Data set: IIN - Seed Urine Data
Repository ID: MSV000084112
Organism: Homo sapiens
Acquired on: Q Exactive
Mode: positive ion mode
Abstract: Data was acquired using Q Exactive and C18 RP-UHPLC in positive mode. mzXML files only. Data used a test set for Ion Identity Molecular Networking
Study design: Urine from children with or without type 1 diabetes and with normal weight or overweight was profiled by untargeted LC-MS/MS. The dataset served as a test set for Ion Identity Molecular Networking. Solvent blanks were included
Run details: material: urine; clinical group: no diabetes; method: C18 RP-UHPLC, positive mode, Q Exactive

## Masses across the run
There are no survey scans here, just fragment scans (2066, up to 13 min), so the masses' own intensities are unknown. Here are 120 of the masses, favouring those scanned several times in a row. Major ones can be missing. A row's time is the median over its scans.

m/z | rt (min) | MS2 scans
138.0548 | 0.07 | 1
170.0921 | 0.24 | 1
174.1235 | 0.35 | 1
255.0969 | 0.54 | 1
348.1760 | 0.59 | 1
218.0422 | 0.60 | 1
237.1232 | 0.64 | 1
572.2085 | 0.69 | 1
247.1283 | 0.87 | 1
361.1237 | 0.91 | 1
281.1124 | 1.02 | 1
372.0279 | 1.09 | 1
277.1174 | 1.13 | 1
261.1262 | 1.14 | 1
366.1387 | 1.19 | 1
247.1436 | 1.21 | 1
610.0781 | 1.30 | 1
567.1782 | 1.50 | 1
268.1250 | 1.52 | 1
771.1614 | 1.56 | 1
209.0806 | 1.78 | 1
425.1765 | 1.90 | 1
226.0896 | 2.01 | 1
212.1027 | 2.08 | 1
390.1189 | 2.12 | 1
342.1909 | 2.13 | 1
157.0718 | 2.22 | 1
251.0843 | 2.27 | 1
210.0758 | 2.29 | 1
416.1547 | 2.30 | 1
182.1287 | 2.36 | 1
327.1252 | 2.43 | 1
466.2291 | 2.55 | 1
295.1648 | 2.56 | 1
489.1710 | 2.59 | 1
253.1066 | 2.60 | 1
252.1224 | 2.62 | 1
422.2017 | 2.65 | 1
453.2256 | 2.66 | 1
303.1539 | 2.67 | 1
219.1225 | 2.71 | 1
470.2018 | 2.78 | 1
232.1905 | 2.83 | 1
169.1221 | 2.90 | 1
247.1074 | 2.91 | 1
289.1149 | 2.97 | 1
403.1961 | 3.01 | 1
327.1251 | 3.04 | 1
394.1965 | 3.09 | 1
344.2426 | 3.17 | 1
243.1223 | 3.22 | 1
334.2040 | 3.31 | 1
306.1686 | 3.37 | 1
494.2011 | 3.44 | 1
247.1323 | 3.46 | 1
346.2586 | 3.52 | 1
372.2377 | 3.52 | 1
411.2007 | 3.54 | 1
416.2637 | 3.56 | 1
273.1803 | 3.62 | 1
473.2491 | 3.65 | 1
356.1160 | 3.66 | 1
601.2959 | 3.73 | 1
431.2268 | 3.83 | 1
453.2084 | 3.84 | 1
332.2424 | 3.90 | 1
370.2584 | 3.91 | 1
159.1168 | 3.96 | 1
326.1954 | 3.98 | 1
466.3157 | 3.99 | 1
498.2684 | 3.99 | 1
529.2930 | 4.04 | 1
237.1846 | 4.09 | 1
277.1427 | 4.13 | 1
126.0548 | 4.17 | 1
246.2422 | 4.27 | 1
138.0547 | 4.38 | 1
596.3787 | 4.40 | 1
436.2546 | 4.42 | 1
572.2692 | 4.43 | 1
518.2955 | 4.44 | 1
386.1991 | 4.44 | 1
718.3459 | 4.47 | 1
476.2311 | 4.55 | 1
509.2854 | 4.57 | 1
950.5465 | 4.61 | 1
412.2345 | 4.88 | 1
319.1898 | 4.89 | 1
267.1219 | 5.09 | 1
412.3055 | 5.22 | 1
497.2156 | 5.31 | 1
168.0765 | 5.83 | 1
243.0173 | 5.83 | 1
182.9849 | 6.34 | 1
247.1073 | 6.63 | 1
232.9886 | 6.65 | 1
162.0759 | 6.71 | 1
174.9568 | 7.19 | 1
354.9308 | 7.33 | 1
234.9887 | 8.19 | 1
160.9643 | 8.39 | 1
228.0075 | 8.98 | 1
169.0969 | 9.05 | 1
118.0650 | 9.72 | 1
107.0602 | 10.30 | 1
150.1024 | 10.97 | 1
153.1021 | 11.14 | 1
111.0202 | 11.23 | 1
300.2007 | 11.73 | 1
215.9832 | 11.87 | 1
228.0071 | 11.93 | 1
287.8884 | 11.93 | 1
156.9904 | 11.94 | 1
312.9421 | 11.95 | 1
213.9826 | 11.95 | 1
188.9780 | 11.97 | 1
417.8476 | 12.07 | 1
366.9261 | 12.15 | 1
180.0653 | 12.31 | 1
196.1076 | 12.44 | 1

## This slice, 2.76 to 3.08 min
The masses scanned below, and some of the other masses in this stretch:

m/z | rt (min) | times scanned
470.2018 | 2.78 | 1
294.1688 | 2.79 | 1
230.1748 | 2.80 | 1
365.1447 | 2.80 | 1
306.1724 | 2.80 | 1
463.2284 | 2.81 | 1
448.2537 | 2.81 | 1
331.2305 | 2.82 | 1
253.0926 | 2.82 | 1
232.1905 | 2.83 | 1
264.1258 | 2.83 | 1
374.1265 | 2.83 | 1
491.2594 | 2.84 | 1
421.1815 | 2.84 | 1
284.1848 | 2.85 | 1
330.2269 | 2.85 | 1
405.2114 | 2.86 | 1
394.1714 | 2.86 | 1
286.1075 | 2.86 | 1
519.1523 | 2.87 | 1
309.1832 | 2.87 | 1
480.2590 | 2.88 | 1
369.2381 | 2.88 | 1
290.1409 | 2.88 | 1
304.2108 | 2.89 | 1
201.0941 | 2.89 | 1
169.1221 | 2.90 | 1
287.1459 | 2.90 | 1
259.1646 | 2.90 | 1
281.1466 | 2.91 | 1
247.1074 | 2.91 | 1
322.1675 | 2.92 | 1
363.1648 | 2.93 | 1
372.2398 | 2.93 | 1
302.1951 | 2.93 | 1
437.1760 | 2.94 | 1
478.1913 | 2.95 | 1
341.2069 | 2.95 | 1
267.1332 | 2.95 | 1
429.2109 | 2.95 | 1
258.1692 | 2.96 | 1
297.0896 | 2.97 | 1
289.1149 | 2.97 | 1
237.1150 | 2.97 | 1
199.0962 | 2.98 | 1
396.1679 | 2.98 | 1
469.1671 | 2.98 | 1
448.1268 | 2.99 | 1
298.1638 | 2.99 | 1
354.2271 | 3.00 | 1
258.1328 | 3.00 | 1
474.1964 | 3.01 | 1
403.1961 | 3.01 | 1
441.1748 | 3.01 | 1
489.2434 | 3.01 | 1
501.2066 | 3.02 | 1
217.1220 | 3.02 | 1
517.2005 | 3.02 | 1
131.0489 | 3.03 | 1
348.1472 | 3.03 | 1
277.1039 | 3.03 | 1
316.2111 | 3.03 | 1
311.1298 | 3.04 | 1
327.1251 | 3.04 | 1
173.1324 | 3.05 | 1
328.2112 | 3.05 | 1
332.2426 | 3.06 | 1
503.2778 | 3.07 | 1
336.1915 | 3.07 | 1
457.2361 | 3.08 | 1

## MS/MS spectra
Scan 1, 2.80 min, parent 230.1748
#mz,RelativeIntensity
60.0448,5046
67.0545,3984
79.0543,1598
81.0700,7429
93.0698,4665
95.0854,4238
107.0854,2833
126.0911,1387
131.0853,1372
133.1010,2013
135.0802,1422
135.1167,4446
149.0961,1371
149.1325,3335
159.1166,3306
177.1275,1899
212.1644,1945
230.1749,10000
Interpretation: Ion formula C12H24NO3+; adduct and structure open.
Peak formulas, by exact mass: m/z 67.0545 C5H7+ (C7H17NO3 lost); m/z 79.0543 C6H7+; m/z 81.0700 C6H9+ (C6H15NO3 lost); m/z 93.0698 C7H9+; m/z 95.0854 C7H11+ (C5H13NO3 lost); m/z 107.0854 C8H11+; m/z 131.0853 C10H11+; m/z 133.1010 C10H13+; m/z 135.0802 C9H11O+; m/z 135.1167 C10H15+; m/z 149.0961 C10H13O+; m/z 149.1325 C11H17+; m/z 159.1166 C12H15+; m/z 177.1275 C12H17O+ (2 H2O + NH3 lost); m/z 212.1644 C12H22NO2+ (H2O lost); m/z 230.1749 C12H24NO3+ precursor

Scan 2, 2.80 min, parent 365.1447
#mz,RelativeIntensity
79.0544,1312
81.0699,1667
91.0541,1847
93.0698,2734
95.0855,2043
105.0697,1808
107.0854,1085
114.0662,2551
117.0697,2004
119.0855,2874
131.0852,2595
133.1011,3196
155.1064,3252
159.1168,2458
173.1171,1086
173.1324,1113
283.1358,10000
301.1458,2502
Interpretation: Low-mass fragments fit 173.1171 C9H17O3+, 159.1168 C12H15+, 155.1064 C9H15O2+, 133.1011 C10H13+, 131.0852 C10H11+, 119.0855 C9H11+, 117.0697 C9H9+, 114.0662 C4H8N3O+, 107.0854 C8H11+, 105.0697 C8H9+, 95.0855 C7H11+, 93.0698 C7H9+, 91.0541 C7H7+, 81.0699 C6H9+, 79.0544 C6H7+. Commonly read as 91.0541 (benzyl or tropylium), though other structures fit.

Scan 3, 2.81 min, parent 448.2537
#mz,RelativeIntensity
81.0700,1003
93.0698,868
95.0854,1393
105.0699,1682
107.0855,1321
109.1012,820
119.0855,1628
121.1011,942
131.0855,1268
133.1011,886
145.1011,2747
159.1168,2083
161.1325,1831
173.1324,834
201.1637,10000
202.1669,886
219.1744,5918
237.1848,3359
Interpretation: C21H38NO9+; most likely C21H34O9 as [M+NH4]+. No structure assigned.
Peak formulas, by exact mass: m/z 81.0700 C6H9+; m/z 93.0698 C7H9+; m/z 95.0854 C7H11+; m/z 105.0699 C8H9+; m/z 107.0855 C8H11+; m/z 109.1012 C8H13+; m/z 119.0855 C9H11+; m/z 121.1011 C9H13+; m/z 131.0855 C10H11+; m/z 133.1011 C10H13+; m/z 145.1011 C11H13+; m/z 159.1168 C12H15+; m/z 161.1325 C12H17+; m/z 173.1324 C13H17+; m/z 201.1637 C15H21+; m/z 219.1744 C15H23O+; m/z 237.1848 C15H25O2+

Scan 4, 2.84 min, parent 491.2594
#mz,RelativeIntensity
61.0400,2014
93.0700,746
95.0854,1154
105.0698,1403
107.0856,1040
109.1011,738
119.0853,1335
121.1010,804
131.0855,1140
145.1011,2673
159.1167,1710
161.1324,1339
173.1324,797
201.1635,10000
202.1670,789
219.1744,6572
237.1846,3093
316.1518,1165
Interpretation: Candidate ion formulas, none certain: C22H39N2O10+, score 0.57. If C22H39N2O10+: peaks explained: 237.1846 C15H25O2+, 219.1744 C15H23O+, 201.1635 C15H21+, 173.1324 C13H17+, 161.1324 C12H17+, 159.1167 C12H15+, 145.1011 C11H13+, 131.0855 C10H11+, 121.1010 C9H13+, 119.0853 C9H11+, 109.1011 C8H13+, 107.0856 C8H11+, 105.0698 C8H9+, 95.0854 C7H11+, 93.0700 C7H9+.

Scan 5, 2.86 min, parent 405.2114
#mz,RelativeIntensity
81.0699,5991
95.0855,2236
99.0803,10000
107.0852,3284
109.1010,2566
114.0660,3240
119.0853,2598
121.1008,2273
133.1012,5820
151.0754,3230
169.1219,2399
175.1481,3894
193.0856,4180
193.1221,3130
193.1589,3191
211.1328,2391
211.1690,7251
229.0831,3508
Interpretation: Low-mass fragments fit 133.1012 C10H13+, 121.1008 C9H13+, 119.0853 C9H11+, 114.0660 C4H8N3O+, 109.1010 C8H13+, 107.0852 C8H11+, 99.0803 C6H11O+, 95.0855 C7H11+, 81.0699 C6H9+.

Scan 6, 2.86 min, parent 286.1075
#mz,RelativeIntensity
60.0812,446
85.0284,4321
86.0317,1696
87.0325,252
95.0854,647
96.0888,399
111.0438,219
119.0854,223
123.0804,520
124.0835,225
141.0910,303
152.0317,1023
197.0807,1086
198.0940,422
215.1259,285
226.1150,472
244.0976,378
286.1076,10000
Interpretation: C11H21NNaO4S+; most likely C11H21NO4S as [M+Na]+. No structure assigned. Class: Carboxylic acids and derivatives. This ion alone may not settle the call.
Peak formulas, by exact mass: m/z 60.0812 C3H10N+; m/z 85.0284 C4H5O2+; m/z 95.0854 C7H11+ (C4H10NNaO4S lost); m/z 111.0438 C6H7O2+; m/z 119.0854 C9H11+; m/z 123.0804 C8H11O+; m/z 141.0910 C8H13O2+ (C3H8NNaO2S lost); m/z 152.0317 C5H7NNaO3+ (C6H14OS lost); m/z 198.0940 C10H16NOS+; m/z 215.1259 C9H20NaO4+ (C2HNS lost); m/z 244.0976 C9H19NNaO3S+ (C2H2O lost); m/z 286.1076 C11H21NNaO4S+ precursor

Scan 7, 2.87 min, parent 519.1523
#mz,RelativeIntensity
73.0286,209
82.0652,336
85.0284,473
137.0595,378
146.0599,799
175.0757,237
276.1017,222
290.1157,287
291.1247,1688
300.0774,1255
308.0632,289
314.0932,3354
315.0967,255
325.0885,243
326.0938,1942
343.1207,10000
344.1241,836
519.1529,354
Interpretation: C25H28ClN2O8+; most likely C25H27ClN2O8 as [M+H]+. No structure assigned. Class: Organooxygen compounds.
Peak formulas, by exact mass: m/z 85.0284 C4H5O2+; m/z 146.0599 C9H8NO+; m/z 291.1247 C16H20ClN2O+; m/z 300.0774 C17H15ClNO2+; m/z 314.0932 C18H17ClNO2+; m/z 326.0938 C19H17ClNO2+ (C6H11NO6 lost); m/z 343.1207 C19H20ClN2O2+ (C6H8O6 lost); m/z 519.1529 C25H28ClN2O8+ precursor

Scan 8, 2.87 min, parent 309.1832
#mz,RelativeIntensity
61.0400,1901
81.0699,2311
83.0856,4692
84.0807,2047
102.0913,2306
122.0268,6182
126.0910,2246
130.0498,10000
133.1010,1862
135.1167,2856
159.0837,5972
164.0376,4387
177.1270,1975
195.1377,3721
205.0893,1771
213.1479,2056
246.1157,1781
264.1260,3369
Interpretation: Precursor loses C2H7N to 264.1260. Candidate ion formulas, none certain: C13H29N2O4S+, score 0.73. Top candidate: [M+H]+ of C13H28N2O4S. If C13H29N2O4S+: assigned product ions: 264.1260 C11H22NO4S+, 246.1157 C11H20NO3S+, 213.1479 C12H21O3+, 205.0893 C9H17O3S+, 195.1377 C12H19O2+, 177.1270 C12H17O+, 164.0376 C5H10NO3S+, 159.0837 C8H15OS+, 135.1167 C10H15+, 133.1010 C10H13+, 130.0498 C5H8NO3+, 126.0910 C7H12NO+, 122.0268 C3H8NO2S+, 102.0913 C5H12NO+, 84.0807 C5H10N+, 83.0856 C6H11+, 81.0699 C6H9+.

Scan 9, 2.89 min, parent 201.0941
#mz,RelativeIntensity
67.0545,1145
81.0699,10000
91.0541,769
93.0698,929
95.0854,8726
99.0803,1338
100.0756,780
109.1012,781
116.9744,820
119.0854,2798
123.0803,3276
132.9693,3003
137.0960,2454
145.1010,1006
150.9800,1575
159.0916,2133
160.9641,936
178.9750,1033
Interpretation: Ion formula C10H17O2S+; adduct and structure open.
Peak formulas, by exact mass: m/z 67.0545 C5H7+ (C5H10O2S lost); m/z 81.0699 C6H9+ (C4H8O2S lost); m/z 91.0541 C7H7+; m/z 93.0698 C7H9+ (C3H8O2S lost); m/z 95.0854 C7H11+ (C3H6O2S lost); m/z 99.0803 C6H11O+ (C4H6OS lost); m/z 109.1012 C8H13+ (C2H4O2S lost); m/z 119.0854 C9H11+; m/z 123.0803 C8H11O+ (C2H6OS lost); m/z 137.0960 C9H13O+ (CH4OS lost)

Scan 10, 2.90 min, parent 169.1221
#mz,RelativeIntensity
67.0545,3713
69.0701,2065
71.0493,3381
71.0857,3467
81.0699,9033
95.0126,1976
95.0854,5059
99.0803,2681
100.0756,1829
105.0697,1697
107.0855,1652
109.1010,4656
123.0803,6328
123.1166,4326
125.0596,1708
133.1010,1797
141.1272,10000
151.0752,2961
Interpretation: Precursor loses CO to 141.1272, CH2O2 to 123.1166, C2H6O to 123.0803, C2H4O2 to 109.1010. Low-mass fragments fit 141.1272 C9H17O+, 125.0596 C7H9O2+, 123.1166 C9H15+, 123.0803 C8H11O+, 109.1010 C8H13+, 107.0855 C8H11+, 100.0756 C5H10NO+, 99.0803 C6H11O+, 95.0854 C7H11+, 81.0699 C6H9+, 71.0857 C5H11+, 71.0493 C4H7O+, 69.0701 C5H9+, 67.0545 C5H7+.

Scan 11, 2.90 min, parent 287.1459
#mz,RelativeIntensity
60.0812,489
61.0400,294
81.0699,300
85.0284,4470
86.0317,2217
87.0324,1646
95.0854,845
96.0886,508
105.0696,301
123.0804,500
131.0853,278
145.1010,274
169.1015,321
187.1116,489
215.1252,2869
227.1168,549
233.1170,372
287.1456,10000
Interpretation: C12H24NaO6+; most likely C12H24O6 as [M+Na]+. No structure assigned.
Candidates for C12H24O6 [M+Na]+, with the chance of each: 3-[2-[2-(2-propoxyethoxy)ethoxy]ethoxy]propanoic acid, CCCOCCOCCOCCOCCC(=O)O 11%; 2-hexoxy-6-(hydroxymethyl)oxane-3,4,5-triol, CCCCCCOC1OC(CO)C(O)C(O)C1O 4%; none of these 85%
Peak formulas, by exact mass: m/z 81.0699 C6H9+; m/z 85.0284 C4H5O2+; m/z 95.0854 C7H11+; m/z 105.0696 C8H9+; m/z 123.0804 C8H11O+; m/z 131.0853 C10H11+; m/z 145.1010 C11H13+; m/z 215.1252 C9H20NaO4+ (C3H4O2 lost); m/z 287.1456 C12H24NaO6+ precursor

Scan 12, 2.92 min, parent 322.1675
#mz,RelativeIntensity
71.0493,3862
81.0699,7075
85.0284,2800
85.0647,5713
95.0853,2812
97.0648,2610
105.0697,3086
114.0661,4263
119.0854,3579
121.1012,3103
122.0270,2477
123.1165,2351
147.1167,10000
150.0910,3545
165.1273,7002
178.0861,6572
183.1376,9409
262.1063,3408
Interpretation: C14H28NO5S+; most likely C14H27NO5S as [M+H]+. No structure assigned. Class: Carboxylic acids and derivatives.
Peak formulas, by exact mass: m/z 71.0493 C4H7O+; m/z 81.0699 C6H9+; m/z 85.0284 C4H5O2+; m/z 85.0647 C5H9O+; m/z 95.0853 C7H11+; m/z 97.0648 C6H9O+; m/z 105.0697 C8H9+; m/z 119.0854 C9H11+; m/z 121.1012 C9H13+; m/z 122.0270 C3H8NO2S+; m/z 123.1165 C9H15+ (C5H13NO5S lost); m/z 147.1167 C11H15+; m/z 150.0910 C9H12NO+; m/z 165.1273 C11H17O+; m/z 183.1376 C11H19O2+ (C3H9NO3S lost)

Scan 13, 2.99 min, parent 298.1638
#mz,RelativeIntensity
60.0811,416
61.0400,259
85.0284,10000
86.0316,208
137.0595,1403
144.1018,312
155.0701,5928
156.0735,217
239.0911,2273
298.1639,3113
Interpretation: Best ion formula, uncertain: C15H24NO5+. This ion alone may not settle the call.
Peak formulas, by exact mass: m/z 60.0811 C3H10N+; m/z 85.0284 C4H5O2+; m/z 137.0595 C8H9O2+ (C7H15NO3 lost); m/z 155.0701 C8H11O3+ (C7H13NO2 lost); m/z 239.0911 C12H15O5+ (C3H9N lost); m/z 298.1639 C15H24NO5+ precursor

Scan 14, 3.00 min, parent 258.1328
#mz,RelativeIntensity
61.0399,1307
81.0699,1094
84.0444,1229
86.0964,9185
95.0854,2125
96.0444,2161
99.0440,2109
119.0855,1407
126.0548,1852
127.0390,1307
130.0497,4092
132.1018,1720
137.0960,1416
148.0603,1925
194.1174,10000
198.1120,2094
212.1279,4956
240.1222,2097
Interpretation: C12H20NO5+; most likely C12H19NO5 as [M+H]+. No structure assigned. Class: Carboxylic acids and derivatives.
Candidates for C12H19NO5 [M+H]+, with the chance of each: 2-[[(E)-hept-2-enoyl]amino]pentanedioic acid, CCCCC=CC(=O)NC(CCC(=O)O)C(=O)O 18%; CCC(C)C(NC(=O)CC=CCC(=O)O)C(=O)O (in silico) 3%; none of these 79%
Peak formulas, by exact mass: m/z 81.0699 C6H9+ (C6H11NO5 lost); m/z 84.0444 C4H6NO+ (C8H14O4 lost); m/z 86.0964 C5H12N+ (C7H8O5 lost); m/z 95.0854 C7H11+ (C5H9NO5 lost); m/z 96.0444 C5H6NO+ (C7H14O4 lost); m/z 99.0440 C5H7O2+ (C7H13NO3 lost); m/z 119.0855 C9H11+ (C3H9NO5 lost); m/z 126.0548 C6H8NO2+ (C6H12O3 lost); m/z 127.0390 C6H7O3+ (C6H13NO2 lost); m/z 130.0497 C5H8NO3+ (C7H12O2 lost); m/z 132.1018 C6H14NO2+ (C6H6O3 lost); m/z 137.0960 C9H13O+ (C3H7NO4 lost); m/z 148.0603 C5H10NO4+ (C7H10O lost); m/z 194.1174 C11H16NO2+ (CH2O2 + H2O lost); m/z 198.1120 C10H16NO3+ (C2H4O2 lost); m/z 212.1279 C11H18NO3+ (CH2O2 lost); m/z 240.1222 C12H18NO4+ (H2O lost)

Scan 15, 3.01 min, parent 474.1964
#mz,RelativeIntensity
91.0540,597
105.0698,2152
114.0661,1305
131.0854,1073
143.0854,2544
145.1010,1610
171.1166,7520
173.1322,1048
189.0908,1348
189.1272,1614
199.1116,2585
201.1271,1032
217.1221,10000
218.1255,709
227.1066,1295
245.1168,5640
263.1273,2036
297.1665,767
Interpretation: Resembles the [M+NH4]+ spectrum of Ainsliaside B (C=C1C(=O)OC2C=C(C)CCC=C(C(=O)OC3OC(CO)C(O)C(O)C3O)CCC12, m/z 442.2072); the precursor differs by +O2. (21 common, 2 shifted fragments) Ion C21H32NO11+, neutral C21H28O11. Likely change: two more oxygens. Treat the relationship as a lead only.
Peak formulas, by exact mass: m/z 91.0540 C7H7+; m/z 105.0698 C8H9+; m/z 131.0854 C10H11+; m/z 143.0854 C11H11+; m/z 145.1010 C11H13+; m/z 171.1166 C13H15+; m/z 173.1322 C13H17+; m/z 189.0908 C12H13O2+; m/z 189.1272 C13H17O+; m/z 199.1116 C14H15O+; m/z 201.1271 C14H17O+; m/z 217.1221 C14H17O2+; m/z 227.1066 C15H15O2+; m/z 245.1168 C15H17O3+

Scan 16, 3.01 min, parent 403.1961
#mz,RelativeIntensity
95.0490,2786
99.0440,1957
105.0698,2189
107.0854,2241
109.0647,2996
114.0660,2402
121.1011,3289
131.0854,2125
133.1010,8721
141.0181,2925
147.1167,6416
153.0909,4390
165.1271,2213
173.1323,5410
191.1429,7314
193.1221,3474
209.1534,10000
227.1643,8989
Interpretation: C19H31O9+; most likely C19H30O9 as [M+H]+. No structure assigned.
Peak formulas, by exact mass: m/z 95.0490 C6H7O+; m/z 99.0440 C5H7O2+; m/z 105.0698 C8H9+; m/z 107.0854 C8H11+; m/z 109.0647 C7H9O+; m/z 121.1011 C9H13+; m/z 131.0854 C10H11+; m/z 133.1010 C10H13+; m/z 141.0181 C6H5O4+; m/z 147.1167 C11H15+; m/z 153.0909 C9H13O2+; m/z 165.1271 C11H17O+; m/z 173.1323 C13H17+; m/z 191.1429 C13H19O+; m/z 193.1221 C12H17O2+; m/z 209.1534 C13H21O2+ (C6H10O7 lost); m/z 227.1643 C13H23O3+ (C6H8O6 lost)

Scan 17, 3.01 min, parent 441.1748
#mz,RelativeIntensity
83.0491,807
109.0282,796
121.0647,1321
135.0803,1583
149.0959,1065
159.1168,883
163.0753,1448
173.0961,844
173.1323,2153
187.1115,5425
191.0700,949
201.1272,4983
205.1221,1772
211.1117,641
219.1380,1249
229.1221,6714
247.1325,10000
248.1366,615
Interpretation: C21H29O10+; most likely C21H28O10 as [M+H]+. No structure assigned.
Peak formulas, by exact mass: m/z 83.0491 C5H7O+; m/z 109.0282 C6H5O2+; m/z 121.0647 C8H9O+; m/z 135.0803 C9H11O+; m/z 149.0959 C10H13O+; m/z 159.1168 C12H15+; m/z 163.0753 C10H11O2+; m/z 173.0961 C12H13O+; m/z 173.1323 C13H17+; m/z 187.1115 C13H15O+; m/z 191.0700 C11H11O3+; m/z 201.1272 C14H17O+; m/z 205.1221 C13H17O2+; m/z 211.1117 C15H15O+; m/z 219.1380 C14H19O2+; m/z 229.1221 C15H17O2+; m/z 247.1325 C15H19O3+ (C6H10O7 lost)

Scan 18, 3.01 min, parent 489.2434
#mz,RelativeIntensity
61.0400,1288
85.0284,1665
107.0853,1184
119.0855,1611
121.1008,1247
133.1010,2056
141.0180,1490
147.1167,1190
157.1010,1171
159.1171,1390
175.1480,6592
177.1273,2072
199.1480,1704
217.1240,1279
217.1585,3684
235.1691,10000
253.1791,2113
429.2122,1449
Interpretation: Candidate ion formulas, none certain: C22H37N2O10+, score 0.70. If C22H37N2O10+: assigned product ions: 429.2122 C21H33O9+, 253.1791 C15H25O3+, 235.1691 C15H23O2+, 217.1585 C15H21O+, 199.1480 C15H19+, 177.1273 C12H17O+, 175.1480 C13H19+, 159.1171 C12H15+, 157.1010 C12H13+, 147.1167 C11H15+, 141.0180 C6H5O4+, 133.1010 C10H13+, 121.1008 C9H13+, 119.0855 C9H11+, 107.0853 C8H11+, 85.0284 C4H5O2+.

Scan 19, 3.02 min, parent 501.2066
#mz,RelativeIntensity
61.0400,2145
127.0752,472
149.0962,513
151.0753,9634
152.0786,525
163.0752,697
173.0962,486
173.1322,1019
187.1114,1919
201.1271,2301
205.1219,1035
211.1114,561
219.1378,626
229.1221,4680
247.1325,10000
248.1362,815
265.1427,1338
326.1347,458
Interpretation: Candidate ion formulas, none certain: C22H33N2O11+, score 0.63. If C22H33N2O11+: peaks explained: 265.1427 C15H21O4+, 247.1325 C15H19O3+, 229.1221 C15H17O2+, 219.1378 C14H19O2+, 211.1114 C15H15O+, 205.1219 C13H17O2+, 201.1271 C14H17O+, 187.1114 C13H15O+, 173.1322 C13H17+, 173.0962 C12H13O+, 163.0752 C10H11O2+, 151.0753 C9H11O2+, 149.0962 C10H13O+, 127.0752 C7H11O2+.

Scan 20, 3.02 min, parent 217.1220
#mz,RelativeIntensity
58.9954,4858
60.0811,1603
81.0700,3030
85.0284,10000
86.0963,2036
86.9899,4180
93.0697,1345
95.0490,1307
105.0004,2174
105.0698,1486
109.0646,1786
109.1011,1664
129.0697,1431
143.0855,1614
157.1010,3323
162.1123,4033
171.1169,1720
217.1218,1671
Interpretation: Precursor loses CH2O2 to 171.1169, C2H4O2 to 157.1010. Low-mass fragments fit 171.1169 C13H15+, 157.1010 C12H13+, 143.0855 C11H11+, 129.0697 C10H9+, 109.1011 C8H13+, 109.0646 C7H9O+, 105.0698 C8H9+, 95.0490 C6H7O+, 93.0697 C7H9+, 86.0963 C5H12N+, 85.0284 C4H5O2+, 81.0700 C6H9+, 60.0811 C3H10N+. Commonly read as 86.0963 (leucine or isoleucine immonium), 85.0284 (the acylcarnitine marker), though other structures fit.

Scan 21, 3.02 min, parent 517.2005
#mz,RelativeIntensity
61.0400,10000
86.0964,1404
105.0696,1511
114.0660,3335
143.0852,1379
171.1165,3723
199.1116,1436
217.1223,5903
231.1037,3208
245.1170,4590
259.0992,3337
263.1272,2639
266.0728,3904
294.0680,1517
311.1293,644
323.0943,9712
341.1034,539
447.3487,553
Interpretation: Low-mass fragments fit 171.1165 C13H15+, 143.0852 C11H11+, 114.0660 C4H8N3O+, 105.0696 C8H9+, 86.0964 C5H12N+.

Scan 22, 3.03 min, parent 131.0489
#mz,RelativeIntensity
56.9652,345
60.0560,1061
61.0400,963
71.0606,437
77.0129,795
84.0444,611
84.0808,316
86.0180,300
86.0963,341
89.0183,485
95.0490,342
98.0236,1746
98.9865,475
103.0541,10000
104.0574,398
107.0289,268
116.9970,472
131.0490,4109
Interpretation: Ion formula C9H7O+; adduct and structure open.
Candidates, with the chance of each: Indenone, O=C1C=Cc2ccccc21 as [M+H]+ 5%; Cinnamic acid, O=C(O)C=Cc1ccccc1 as [M+H-H2O]+ 5%; none of these 90%
Peak formulas, by exact mass: m/z 103.0541 C8H7+ (CO lost); m/z 131.0490 C9H7O+ precursor

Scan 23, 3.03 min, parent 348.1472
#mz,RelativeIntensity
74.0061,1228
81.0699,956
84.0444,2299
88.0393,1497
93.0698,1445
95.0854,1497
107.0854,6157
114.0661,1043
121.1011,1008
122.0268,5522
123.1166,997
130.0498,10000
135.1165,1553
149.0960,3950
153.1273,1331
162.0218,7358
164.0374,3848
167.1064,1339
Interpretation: Candidate ion formulas, none certain: C15H26NO6S+, score 0.84. If C15H26NO6S+: fragments: 167.1064 C10H15O2+, 164.0374 C5H10NO3S+, 162.0218 C5H8NO3S+, 153.1273 C10H17O+, 149.0960 C10H13O+, 135.1165 C10H15+, 130.0498 C5H8NO3+, 123.1166 C9H15+, 122.0268 C3H8NO2S+, 121.1011 C9H13+, 107.0854 C8H11+, 95.0854 C7H11+, 93.0698 C7H9+, 88.0393 C3H6NO2+, 84.0444 C4H6NO+, 81.0699 C6H9+, 74.0061 C2H4NS+.

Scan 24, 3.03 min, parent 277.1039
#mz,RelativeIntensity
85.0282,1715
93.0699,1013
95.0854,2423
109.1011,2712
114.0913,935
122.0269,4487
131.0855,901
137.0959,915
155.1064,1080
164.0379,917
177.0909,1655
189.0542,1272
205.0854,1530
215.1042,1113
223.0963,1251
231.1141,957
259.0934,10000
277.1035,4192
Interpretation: C13H18NaO5+; most likely C13H18O5 as [M+Na]+. No structure assigned.
Peak formulas, by exact mass: m/z 85.0282 C4H5O2+ (C9H13NaO3 lost); m/z 93.0699 C7H9+ (C6H9NaO5 lost); m/z 95.0854 C7H11+ (C6H7NaO5 lost); m/z 109.1011 C8H13+ (C5H5NaO5 lost); m/z 131.0855 C10H11+ (C3H7NaO5 lost); m/z 137.0959 C9H13O+ (C4H5NaO4 lost); m/z 155.1064 C9H15O2+ (C4H3NaO3 lost); m/z 177.0909 C11H13O2+ (C2H5NaO3 lost); m/z 189.0542 C11H9O3+; m/z 205.0854 C12H13O3+; m/z 215.1042 C12H16NaO2+ (CH2O3 lost); m/z 223.0963 C12H15O4+ (CH3NaO lost); m/z 259.0934 C13H16NaO4+ (H2O lost); m/z 277.1035 C13H18NaO5+ precursor

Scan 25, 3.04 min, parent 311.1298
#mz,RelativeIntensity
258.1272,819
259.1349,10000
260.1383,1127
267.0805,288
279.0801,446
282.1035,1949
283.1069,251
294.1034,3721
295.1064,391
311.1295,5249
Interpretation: Likely Desloratadine, Clc1ccc2c(c1)CCc1cccnc1C2=C1CCNCC1 (C19H19ClN2, [M+H]+). Class: Benzazepines.
Candidates for C19H19ClN2 [M+H]+, with the chance of each: Desloratadine, Clc1ccc2c(c1)CCc1cccnc1C2=C1CCNCC1 81%; Clc1ccc2c(c1)CCc1ccncc1C2=C1CCNCC1 4%; none of these 15%
Peak formulas, by exact mass: m/z 259.1349 C19H17N+•; m/z 282.1035 C18H17ClN+ (CH3N lost); m/z 294.1034 C19H17ClN+ (NH3 lost); m/z 311.1295 C19H20ClN2+ precursor

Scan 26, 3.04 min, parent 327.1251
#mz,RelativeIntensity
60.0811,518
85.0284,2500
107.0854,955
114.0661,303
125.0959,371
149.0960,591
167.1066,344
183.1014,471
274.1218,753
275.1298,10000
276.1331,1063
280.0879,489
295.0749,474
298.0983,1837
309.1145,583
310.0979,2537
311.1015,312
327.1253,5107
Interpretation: Ion formula C19H20ClN2O+; adduct and structure open.

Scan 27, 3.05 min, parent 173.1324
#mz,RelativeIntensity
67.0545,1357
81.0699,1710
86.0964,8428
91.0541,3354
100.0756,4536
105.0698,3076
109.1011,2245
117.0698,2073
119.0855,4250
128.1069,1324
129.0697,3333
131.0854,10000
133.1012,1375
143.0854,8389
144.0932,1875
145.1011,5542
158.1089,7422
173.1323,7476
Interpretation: Precursor loses C2H4 to 145.1011, C3H6 to 131.0854, C4H8 to 117.0698, C5H8 to 105.0698. Low-mass fragments fit 145.1011 C11H13+, 143.0854 C11H11+, 133.1012 C10H13+, 131.0854 C10H11+, 129.0697 C10H9+, 119.0855 C9H11+, 117.0698 C9H9+, 105.0698 C8H9+, 91.0541 C7H7+, 81.0699 C6H9+, 67.0545 C5H7+. Commonly read as 91.0541 (benzyl or tropylium), though other structures fit.

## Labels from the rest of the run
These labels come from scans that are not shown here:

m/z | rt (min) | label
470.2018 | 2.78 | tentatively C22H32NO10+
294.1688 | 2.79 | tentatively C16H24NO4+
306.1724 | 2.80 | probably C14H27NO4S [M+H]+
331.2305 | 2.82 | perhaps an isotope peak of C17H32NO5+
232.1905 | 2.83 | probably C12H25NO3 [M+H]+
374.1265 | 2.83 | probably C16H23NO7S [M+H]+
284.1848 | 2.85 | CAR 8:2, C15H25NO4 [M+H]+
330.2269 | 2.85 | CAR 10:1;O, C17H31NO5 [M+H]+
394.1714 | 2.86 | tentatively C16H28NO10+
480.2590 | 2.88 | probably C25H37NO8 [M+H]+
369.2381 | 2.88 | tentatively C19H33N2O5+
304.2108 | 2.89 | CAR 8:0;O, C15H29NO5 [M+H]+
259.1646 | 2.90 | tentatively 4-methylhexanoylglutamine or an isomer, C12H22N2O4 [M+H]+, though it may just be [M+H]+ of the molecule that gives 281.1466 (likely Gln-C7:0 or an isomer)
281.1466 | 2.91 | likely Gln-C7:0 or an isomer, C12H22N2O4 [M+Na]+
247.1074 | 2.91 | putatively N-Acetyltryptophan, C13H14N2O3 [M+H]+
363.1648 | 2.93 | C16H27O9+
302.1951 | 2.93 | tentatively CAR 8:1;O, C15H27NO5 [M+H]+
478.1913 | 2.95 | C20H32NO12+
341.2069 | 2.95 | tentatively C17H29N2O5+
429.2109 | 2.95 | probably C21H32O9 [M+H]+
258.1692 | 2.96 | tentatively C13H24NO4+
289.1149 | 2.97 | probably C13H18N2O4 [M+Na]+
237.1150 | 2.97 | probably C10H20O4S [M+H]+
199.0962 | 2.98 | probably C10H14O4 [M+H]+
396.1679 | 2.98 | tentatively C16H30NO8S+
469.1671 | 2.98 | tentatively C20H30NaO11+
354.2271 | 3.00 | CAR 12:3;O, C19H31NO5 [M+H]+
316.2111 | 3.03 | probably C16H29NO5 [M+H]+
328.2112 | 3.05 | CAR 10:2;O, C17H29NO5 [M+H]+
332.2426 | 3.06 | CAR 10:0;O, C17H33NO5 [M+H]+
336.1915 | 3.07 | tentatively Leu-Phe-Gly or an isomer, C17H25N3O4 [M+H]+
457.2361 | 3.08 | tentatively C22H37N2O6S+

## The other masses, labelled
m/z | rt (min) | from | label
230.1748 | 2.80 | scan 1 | C12H24NO3+
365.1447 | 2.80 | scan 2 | no label
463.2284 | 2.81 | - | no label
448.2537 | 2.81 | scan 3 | probably C21H34O9 [M+NH4]+
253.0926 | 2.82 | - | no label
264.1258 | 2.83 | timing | probably [M+H]+ of the molecule that gives 286.1075 (C11H21NO4S)
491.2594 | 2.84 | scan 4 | no label
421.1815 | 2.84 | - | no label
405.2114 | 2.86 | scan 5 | no label
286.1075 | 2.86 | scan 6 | probably C11H21NO4S [M+Na]+
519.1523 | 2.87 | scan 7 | probably C25H27ClN2O8 [M+H]+
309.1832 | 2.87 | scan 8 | no label
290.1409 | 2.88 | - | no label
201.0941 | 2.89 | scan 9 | C10H17O2S+
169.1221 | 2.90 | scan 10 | no label
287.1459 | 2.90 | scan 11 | probably C12H24O6 [M+Na]+
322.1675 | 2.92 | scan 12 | probably C14H27NO5S [M+H]+
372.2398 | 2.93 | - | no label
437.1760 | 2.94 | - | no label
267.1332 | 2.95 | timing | probably [M+H]+ of the molecule that gives 289.1149 (C13H18N2O4)
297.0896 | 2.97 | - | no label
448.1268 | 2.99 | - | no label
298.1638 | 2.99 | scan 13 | tentatively C15H24NO5+
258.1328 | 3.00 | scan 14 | probably C12H19NO5 [M+H]+
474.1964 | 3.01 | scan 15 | probably C21H28O11 [M+NH4]+
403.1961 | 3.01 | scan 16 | probably C19H30O9 [M+H]+
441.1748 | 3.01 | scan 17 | probably C21H28O10 [M+H]+
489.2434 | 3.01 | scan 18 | no label
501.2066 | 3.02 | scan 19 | no label
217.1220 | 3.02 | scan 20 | no label
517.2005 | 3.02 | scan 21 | no label
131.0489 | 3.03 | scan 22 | C9H7O+
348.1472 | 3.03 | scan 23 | no label
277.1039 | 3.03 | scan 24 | probably C13H18O5 [M+Na]+
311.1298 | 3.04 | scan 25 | likely Desloratadine, C19H19ClN2 [M+H]+
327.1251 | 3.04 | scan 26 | probably C19H20ClN2O+
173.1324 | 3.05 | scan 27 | no label
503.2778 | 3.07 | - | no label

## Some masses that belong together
- At 2.86 min, 2 masses probably come from one molecule, C11H21NO4S: 286.1075 [M+Na]+ and 264.1258 [M+H]+.
- At 2.97 min, 2 masses probably come from one molecule, C13H18N2O4: 289.1149 [M+Na]+ and 267.1332 [M+H]+.